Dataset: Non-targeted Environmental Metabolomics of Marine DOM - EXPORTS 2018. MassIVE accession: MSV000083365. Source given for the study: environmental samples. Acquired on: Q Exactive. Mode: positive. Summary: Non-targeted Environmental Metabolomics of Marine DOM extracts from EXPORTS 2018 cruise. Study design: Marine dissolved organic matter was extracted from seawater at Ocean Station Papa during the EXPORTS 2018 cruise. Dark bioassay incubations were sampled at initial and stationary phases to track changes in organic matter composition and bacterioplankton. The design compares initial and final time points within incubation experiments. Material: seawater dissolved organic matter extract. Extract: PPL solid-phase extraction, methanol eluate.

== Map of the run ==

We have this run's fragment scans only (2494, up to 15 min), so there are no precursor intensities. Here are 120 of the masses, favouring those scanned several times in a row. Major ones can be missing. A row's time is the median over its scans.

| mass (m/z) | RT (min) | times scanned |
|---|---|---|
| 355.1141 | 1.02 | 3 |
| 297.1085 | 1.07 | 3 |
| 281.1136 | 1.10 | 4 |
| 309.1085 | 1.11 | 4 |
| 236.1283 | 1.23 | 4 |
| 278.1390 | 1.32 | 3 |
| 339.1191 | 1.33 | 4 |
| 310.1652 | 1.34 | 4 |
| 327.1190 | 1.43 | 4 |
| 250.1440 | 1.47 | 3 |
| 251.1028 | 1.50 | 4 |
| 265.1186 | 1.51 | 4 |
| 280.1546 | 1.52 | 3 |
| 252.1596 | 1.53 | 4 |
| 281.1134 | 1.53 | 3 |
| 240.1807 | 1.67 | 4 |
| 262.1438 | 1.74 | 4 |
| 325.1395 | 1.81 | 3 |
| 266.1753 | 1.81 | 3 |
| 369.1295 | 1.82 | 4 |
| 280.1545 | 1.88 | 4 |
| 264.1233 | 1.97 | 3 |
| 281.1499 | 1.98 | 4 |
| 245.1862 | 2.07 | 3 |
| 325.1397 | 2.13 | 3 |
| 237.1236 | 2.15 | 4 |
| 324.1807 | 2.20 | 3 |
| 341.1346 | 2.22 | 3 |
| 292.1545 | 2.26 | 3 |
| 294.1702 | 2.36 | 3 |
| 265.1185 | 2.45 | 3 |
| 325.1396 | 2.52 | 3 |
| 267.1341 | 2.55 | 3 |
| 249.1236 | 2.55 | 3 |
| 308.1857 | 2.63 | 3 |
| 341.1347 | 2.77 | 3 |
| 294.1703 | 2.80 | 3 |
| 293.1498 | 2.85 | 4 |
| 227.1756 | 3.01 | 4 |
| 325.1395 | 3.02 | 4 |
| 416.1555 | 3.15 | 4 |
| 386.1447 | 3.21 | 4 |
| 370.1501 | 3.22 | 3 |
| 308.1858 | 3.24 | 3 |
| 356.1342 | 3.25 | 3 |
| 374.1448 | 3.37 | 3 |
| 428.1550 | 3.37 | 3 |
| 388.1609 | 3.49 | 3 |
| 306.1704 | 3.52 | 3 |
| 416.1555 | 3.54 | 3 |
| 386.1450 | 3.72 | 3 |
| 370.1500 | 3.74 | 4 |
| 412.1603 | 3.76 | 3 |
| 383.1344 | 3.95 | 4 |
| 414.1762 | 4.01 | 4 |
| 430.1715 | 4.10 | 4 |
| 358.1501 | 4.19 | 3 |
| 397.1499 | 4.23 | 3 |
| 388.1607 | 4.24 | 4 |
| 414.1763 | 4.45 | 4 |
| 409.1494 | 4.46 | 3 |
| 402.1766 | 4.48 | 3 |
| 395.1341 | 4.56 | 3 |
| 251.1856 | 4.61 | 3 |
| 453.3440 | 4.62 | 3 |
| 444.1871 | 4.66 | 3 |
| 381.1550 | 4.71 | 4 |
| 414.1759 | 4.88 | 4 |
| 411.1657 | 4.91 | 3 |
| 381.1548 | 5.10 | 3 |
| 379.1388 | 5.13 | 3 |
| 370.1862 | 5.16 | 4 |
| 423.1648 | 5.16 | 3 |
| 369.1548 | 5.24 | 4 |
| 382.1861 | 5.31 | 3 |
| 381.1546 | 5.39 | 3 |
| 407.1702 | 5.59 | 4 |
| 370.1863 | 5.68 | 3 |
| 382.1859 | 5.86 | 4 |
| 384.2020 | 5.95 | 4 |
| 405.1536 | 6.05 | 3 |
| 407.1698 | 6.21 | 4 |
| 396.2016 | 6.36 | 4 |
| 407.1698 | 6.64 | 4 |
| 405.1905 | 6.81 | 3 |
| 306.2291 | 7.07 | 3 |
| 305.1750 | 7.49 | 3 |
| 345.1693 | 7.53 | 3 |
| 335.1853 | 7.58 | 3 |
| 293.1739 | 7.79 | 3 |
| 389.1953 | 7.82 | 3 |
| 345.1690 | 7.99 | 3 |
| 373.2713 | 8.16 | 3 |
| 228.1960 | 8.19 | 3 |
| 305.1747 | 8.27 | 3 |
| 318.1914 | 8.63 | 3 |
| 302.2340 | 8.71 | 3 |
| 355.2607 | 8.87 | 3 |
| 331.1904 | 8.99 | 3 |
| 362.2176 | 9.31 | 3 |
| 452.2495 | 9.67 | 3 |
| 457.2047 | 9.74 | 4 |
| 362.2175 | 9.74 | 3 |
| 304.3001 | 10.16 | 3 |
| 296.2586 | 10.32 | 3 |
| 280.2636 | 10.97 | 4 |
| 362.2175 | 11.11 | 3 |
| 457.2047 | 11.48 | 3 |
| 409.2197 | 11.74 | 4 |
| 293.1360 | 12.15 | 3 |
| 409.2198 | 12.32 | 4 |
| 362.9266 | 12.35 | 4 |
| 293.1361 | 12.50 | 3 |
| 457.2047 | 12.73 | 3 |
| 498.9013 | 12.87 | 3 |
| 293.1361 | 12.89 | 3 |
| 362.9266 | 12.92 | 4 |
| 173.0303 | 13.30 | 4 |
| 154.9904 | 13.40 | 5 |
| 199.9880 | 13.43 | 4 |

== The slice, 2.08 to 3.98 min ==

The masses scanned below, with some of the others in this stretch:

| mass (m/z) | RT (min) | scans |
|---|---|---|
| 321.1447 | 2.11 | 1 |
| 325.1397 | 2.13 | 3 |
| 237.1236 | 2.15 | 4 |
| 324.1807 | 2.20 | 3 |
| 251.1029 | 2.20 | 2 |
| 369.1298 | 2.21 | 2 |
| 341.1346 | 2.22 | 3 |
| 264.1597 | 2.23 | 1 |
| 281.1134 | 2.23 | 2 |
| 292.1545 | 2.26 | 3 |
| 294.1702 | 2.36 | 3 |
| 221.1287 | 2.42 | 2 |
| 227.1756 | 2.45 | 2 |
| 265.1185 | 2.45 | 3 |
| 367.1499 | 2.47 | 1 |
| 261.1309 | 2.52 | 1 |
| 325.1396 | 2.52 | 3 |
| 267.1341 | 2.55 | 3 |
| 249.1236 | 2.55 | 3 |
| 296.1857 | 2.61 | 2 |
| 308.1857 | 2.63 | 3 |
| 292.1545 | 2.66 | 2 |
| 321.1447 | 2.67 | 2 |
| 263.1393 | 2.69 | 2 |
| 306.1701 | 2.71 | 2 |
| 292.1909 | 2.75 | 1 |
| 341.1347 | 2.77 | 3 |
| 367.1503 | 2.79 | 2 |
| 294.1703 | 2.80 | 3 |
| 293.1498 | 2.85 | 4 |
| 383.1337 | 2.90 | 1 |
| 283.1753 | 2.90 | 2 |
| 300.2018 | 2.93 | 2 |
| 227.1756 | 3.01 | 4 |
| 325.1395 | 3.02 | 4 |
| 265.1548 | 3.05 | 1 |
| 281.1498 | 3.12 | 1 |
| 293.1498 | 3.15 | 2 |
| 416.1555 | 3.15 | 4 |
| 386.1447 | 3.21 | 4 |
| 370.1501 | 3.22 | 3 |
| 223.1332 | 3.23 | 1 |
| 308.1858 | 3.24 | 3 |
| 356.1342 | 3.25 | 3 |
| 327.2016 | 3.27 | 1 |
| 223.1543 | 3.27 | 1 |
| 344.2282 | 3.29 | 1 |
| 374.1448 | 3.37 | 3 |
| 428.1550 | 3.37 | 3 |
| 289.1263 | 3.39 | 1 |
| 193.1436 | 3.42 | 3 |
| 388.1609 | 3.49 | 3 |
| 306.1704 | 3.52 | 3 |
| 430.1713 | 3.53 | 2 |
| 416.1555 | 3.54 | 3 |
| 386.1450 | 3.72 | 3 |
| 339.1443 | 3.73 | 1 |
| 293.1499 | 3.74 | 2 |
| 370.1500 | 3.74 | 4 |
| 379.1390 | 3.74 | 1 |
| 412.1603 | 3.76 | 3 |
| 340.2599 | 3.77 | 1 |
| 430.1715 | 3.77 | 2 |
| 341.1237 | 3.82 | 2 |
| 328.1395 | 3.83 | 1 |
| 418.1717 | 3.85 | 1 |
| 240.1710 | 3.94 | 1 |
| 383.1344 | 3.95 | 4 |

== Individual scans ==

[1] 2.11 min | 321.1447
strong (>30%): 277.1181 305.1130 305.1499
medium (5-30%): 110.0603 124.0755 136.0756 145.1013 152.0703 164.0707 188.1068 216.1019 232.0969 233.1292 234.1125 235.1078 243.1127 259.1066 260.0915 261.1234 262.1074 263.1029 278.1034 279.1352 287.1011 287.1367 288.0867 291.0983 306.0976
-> The ion is C16H21N2O5+. This scan alone may not settle the call.

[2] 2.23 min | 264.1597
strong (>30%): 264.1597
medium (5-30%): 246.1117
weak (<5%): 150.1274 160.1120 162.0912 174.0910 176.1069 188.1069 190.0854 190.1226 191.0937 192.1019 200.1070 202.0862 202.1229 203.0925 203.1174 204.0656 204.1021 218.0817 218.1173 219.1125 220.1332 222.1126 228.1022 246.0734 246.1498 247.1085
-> Fragment formulas: 246.1498 C15H20NO2+, 218.1173 C13H16NO2+, 176.1069 C11H14NO+. Best ion formula, uncertain: C15H22NO3+.

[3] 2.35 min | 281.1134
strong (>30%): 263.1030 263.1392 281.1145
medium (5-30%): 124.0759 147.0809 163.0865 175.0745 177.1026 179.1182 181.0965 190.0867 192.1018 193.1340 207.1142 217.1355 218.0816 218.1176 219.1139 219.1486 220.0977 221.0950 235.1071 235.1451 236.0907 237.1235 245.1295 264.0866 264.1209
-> Assigned ions: 263.1030 C13H15N2O4+, 193.1340 C11H17N2O+. Best ion formula, uncertain: C13H17N2O5+.

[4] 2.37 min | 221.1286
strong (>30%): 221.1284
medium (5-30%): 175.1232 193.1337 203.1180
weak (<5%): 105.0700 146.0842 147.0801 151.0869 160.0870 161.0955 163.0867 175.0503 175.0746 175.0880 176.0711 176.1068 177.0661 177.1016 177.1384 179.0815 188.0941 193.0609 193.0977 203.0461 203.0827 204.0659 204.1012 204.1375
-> Assigned product ions: 203.1180 C12H15N2O+, 193.1337 C11H17N2O+, 175.1232 C11H15N2+. Likely formula C12H16N2O2 ([M+H]+, ion C12H17N2O2+).

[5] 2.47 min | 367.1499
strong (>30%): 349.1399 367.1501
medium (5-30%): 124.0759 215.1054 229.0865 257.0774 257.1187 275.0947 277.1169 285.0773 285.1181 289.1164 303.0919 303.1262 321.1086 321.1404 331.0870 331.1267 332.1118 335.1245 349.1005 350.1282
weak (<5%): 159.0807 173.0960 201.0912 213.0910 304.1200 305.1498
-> Best ion formula, uncertain: C17H23N2O7+. This ion alone may not settle the call.

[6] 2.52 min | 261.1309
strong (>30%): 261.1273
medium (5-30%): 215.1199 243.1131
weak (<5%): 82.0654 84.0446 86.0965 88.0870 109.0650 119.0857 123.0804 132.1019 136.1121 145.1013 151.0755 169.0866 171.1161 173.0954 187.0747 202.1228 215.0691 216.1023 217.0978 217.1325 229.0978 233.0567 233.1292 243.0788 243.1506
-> Low-mass fragments fit 136.1121 C9H14N+, 132.1019 C6H14NO2+, 119.0857 C9H11+, 86.0965 C5H12N+, 84.0446 C4H6NO+. Possible markers: 86.0965 (leucine or isoleucine immonium), 84.0446 (glutamate or glutamine fragment).

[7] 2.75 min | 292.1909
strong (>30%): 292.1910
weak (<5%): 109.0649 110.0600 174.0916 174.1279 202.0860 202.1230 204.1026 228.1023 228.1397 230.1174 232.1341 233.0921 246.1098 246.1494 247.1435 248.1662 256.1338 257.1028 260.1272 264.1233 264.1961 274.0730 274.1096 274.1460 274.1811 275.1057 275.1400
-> Neutral losses: H2O to 274.1811, CO to 264.1961, C2H6O to 246.1494. Low-mass fragments fit 174.1279 C12H16N+, 110.0600 C6H8NO+, 109.0649 C7H9O+.

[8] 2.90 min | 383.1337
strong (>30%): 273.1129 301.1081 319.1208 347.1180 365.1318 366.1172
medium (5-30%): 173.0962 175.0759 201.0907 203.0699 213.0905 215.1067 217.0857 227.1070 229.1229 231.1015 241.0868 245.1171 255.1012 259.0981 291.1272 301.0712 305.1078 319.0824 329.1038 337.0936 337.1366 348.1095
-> Neutral losses: C6H12O6 to 203.0699.

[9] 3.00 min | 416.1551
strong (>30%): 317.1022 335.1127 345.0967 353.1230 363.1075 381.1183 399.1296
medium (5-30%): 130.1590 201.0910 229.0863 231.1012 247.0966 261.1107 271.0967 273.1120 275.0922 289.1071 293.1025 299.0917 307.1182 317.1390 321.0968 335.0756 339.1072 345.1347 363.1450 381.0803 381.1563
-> Fragment formulas: 381.1183 C18H21O9+, 363.1075 C18H19O8+. The ion is C18H26NO10+.

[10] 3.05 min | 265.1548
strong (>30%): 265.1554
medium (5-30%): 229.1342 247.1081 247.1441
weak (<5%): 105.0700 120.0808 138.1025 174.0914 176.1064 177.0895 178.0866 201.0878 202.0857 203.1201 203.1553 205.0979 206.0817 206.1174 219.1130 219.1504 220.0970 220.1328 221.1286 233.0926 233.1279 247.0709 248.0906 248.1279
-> Peaks explained: 247.1441 C14H19N2O2+, 229.1342 C14H17N2O+. The ion is C14H21N2O3+.

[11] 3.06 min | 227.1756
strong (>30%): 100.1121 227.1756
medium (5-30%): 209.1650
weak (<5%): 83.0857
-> Peaks explained: 209.1650 C12H21N2O+, 100.1121 C6H14N+, 83.0857 C6H11+. The ion is C12H23N2O2+.

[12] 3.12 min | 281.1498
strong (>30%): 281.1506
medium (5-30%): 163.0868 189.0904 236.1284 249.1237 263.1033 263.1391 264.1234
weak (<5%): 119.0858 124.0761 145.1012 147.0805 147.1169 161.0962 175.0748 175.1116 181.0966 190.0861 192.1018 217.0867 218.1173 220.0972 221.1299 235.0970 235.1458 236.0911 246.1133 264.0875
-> Fragments: 264.1234 C14H18NO4+, 263.1391 C14H19N2O3+, 249.1237 C13H17N2O3+, 236.1284 C13H18NO3+, 189.0904 C12H13O2+, 163.0868 C9H11N2O+. The ion is C14H21N2O4+.

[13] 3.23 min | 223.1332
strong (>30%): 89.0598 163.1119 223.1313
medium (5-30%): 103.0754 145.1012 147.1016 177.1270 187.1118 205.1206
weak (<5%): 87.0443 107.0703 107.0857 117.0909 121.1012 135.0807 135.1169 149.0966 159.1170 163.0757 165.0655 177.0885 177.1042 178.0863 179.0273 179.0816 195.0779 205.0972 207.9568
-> Neutral losses: CH2O2 to 177.1270, C2H4O2 to 163.1119. Low-mass fragments fit 163.1119 C11H15O+, 145.1012 C11H13+, 135.1169 C10H15+, 103.0754 C5H11O2+, 89.0598 C4H9O2+. Possible markers: 89.0598 (polyethylene glycol unit).

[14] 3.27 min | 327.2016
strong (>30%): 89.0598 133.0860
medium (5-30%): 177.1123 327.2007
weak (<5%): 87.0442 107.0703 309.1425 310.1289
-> [M+H]+ of C14H30O8; probably heptaethylene glycol, OCCOCCOCCOCCOCCOCCOCCO or a near isomer.
Chance of each structure for C14H30O8 [M+H]+:
- 14% heptaethylene glycol, OCCOCCOCCOCCOCCOCCOCCO
- 86% something else

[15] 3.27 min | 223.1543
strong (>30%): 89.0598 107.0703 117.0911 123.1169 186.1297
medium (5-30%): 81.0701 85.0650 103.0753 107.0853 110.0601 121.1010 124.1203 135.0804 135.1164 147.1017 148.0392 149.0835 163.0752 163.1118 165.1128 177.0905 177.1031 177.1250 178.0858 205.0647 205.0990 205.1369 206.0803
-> Low-mass fragments fit 165.1128 C7H17O4+, 117.0911 C6H13O2+, 110.0601 C6H8NO+, 107.0703 C4H11O3+, 89.0598 C4H9O2+. Possible markers: 89.0598 (polyethylene glycol unit).

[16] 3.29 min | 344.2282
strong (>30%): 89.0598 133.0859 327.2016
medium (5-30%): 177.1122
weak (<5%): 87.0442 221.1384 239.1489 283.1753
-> Appears at about the same time as scan 14, and together they fit one molecule, C14H30O8, as [M+H]+ there and [M+NH4]+ here. heptaethylene glycol, OCCOCCOCCOCCOCCOCCOCCO; C14H30O8, [M+NH4]+. No standard was run.
Chance of each structure for C14H30O8 [M+NH4]+:
- 96% heptaethylene glycol, OCCOCCOCCOCCOCCOCCOCCO
- 4% something else

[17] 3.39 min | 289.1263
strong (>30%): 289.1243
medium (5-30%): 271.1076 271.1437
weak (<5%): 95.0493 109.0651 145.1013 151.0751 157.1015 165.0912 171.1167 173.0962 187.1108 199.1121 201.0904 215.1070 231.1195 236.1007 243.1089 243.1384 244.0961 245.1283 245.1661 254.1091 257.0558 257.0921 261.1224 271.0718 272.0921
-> Low-mass fragments fit 171.1167 C13H15+, 165.0912 C10H13O2+, 157.1015 C12H13+, 145.1013 C11H13+, 109.0651 C7H9O+.

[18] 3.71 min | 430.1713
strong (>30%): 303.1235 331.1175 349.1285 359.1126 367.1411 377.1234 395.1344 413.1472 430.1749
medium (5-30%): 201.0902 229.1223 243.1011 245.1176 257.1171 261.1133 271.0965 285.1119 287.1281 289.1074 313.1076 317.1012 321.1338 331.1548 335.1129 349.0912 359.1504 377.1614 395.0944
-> Fragments: 395.1344 C19H23O9+, 377.1234 C19H21O8+, 349.1285 C18H21O7+, 331.1175 C18H19O6+. Likely formula C19H24O10 ([M+NH4]+, ion C19H28NO10+).

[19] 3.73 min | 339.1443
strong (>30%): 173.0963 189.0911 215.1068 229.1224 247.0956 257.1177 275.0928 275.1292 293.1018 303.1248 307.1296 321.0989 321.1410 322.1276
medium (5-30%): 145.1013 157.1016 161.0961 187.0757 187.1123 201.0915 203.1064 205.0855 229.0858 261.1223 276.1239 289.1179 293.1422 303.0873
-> Fragments: 257.1177 C16H17O3+, 215.1068 C14H15O2+. Likely formula C17H22O7 ([M+H]+, ion C17H23O7+).

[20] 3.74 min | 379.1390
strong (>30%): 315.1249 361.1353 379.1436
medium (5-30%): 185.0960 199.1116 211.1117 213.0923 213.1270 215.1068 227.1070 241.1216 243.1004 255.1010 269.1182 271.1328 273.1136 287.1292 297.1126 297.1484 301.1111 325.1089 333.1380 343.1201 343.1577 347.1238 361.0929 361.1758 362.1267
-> Unassigned.

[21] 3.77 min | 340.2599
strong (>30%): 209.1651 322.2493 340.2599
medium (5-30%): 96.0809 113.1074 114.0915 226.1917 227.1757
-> Fragment formulas: 322.2493 C18H32N3O2+, 227.1757 C12H23N2O2+, 209.1651 C12H21N2O+, 114.0915 C6H12NO+, 113.1074 C6H13N2+, 96.0809 C6H10N+. The ion is C18H34N3O3+.

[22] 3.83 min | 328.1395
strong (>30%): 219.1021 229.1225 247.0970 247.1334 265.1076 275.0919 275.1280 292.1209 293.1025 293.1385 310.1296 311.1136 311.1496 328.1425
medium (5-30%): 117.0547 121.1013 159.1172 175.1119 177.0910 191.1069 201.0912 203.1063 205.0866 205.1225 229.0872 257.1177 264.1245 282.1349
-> The ion is C15H22NO7+.

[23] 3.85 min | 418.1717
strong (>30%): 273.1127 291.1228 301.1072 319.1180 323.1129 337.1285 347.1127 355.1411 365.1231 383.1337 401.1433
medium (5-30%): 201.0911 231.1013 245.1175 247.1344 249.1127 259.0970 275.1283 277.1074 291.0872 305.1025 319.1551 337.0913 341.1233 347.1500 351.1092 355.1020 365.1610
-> Fragment formulas: 383.1337 C18H23O9+, 365.1231 C18H21O8+, 347.1127 C18H19O7+, 337.1285 C17H21O7+, 319.1180 C17H19O6+, 301.1072 C17H17O5+. Likely formula C18H24O10 ([M+NH4]+, ion C18H28NO10+).

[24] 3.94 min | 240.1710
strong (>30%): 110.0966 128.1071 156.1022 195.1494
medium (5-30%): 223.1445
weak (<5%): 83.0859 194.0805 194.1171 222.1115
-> Fragment formulas: 223.1445 C12H19N2O2+, 195.1494 C11H19N2O+, 156.1022 C8H14NO2+, 128.1071 C7H14NO+, 110.0966 C7H12N+, 83.0859 C6H11+. Best ion formula, uncertain: C12H22N3O2+.

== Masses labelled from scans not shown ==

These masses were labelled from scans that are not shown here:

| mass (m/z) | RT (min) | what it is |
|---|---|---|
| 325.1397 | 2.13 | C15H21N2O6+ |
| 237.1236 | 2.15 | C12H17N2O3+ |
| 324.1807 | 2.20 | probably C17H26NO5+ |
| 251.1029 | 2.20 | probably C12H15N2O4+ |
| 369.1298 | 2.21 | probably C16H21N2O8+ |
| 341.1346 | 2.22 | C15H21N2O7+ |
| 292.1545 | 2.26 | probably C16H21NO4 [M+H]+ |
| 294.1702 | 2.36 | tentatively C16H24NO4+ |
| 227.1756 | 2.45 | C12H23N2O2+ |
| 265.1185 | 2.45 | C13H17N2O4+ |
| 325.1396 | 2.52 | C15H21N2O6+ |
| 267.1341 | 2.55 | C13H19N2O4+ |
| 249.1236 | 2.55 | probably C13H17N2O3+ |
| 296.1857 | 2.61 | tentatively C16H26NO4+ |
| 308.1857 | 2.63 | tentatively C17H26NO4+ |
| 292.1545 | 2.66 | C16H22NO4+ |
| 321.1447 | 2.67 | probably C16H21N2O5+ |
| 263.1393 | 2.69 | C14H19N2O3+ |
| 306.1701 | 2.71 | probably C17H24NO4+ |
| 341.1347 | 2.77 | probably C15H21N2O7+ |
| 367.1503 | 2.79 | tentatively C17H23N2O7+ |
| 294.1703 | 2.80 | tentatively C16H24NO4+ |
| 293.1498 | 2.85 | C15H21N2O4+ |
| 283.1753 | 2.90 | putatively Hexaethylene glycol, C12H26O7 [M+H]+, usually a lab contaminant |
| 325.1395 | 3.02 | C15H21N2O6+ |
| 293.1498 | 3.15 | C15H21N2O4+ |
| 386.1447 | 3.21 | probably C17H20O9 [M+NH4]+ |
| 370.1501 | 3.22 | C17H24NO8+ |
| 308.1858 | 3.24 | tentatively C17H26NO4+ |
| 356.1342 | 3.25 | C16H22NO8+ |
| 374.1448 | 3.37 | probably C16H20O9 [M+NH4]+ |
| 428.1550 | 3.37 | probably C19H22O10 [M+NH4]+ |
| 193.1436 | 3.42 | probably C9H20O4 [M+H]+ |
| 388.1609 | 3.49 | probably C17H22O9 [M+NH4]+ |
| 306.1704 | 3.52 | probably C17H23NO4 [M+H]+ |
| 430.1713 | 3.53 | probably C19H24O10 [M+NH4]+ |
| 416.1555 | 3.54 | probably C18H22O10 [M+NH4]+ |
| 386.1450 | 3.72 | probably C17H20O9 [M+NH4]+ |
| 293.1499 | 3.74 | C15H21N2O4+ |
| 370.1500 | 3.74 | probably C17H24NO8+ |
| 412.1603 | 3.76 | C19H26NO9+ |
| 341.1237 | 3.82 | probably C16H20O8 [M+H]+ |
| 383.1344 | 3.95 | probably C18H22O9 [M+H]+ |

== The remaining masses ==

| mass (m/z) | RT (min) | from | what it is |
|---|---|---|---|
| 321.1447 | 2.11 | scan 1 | probably C16H21N2O5+ |
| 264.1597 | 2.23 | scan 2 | tentatively C15H22NO3+ |
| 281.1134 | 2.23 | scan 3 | tentatively C13H17N2O5+ |
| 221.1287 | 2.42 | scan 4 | probably C12H16N2O2 [M+H]+ |
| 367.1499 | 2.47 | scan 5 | tentatively C17H23N2O7+ |
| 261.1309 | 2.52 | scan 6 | unlabelled |
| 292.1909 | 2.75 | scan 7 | unlabelled |
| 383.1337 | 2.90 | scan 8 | unlabelled |
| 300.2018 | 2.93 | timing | probably [M+NH4]+ of the molecule that gives 283.1753 (putatively Hexaethylene glycol), usually a lab contaminant |
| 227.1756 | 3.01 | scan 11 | C12H23N2O2+ |
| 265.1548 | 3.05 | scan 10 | C14H21N2O3+ |
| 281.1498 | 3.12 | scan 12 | C14H21N2O4+ |
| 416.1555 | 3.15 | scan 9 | C18H26NO10+ |
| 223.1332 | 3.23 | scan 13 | unlabelled |
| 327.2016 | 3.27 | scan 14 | likely heptaethylene glycol or an isomer, C14H30O8 [M+H]+, usually a lab contaminant |
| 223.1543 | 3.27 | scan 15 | unlabelled |
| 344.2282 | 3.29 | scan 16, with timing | probably [M+NH4]+ of the molecule that gives 327.2016 (likely heptaethylene glycol or an isomer), usually a lab contaminant |
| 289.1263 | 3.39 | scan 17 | unlabelled |
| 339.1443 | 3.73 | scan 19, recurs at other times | probably C17H22O7 [M+H]+ (perhaps background, or a peak's tail) |
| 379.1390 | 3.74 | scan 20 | unlabelled |
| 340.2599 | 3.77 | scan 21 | C18H34N3O3+ |
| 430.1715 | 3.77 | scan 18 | probably C19H24O10 [M+NH4]+ |
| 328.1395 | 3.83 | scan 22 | C15H22NO7+ |
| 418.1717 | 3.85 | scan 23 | probably C18H24O10 [M+NH4]+ |
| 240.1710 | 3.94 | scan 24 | tentatively C12H22N3O2+ |

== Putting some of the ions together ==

- At 2.90 min, 2 masses probably come from one molecule, putatively Hexaethylene glycol (C12H26O7), usually a lab contaminant: 283.1753 [M+H]+ and 300.2018 [M+NH4]+.
- At 3.27 min, 2 masses probably come from one molecule, likely heptaethylene glycol or an isomer (C14H30O8), usually a lab contaminant: 327.2016 [M+H]+ and 344.2282 [M+NH4]+.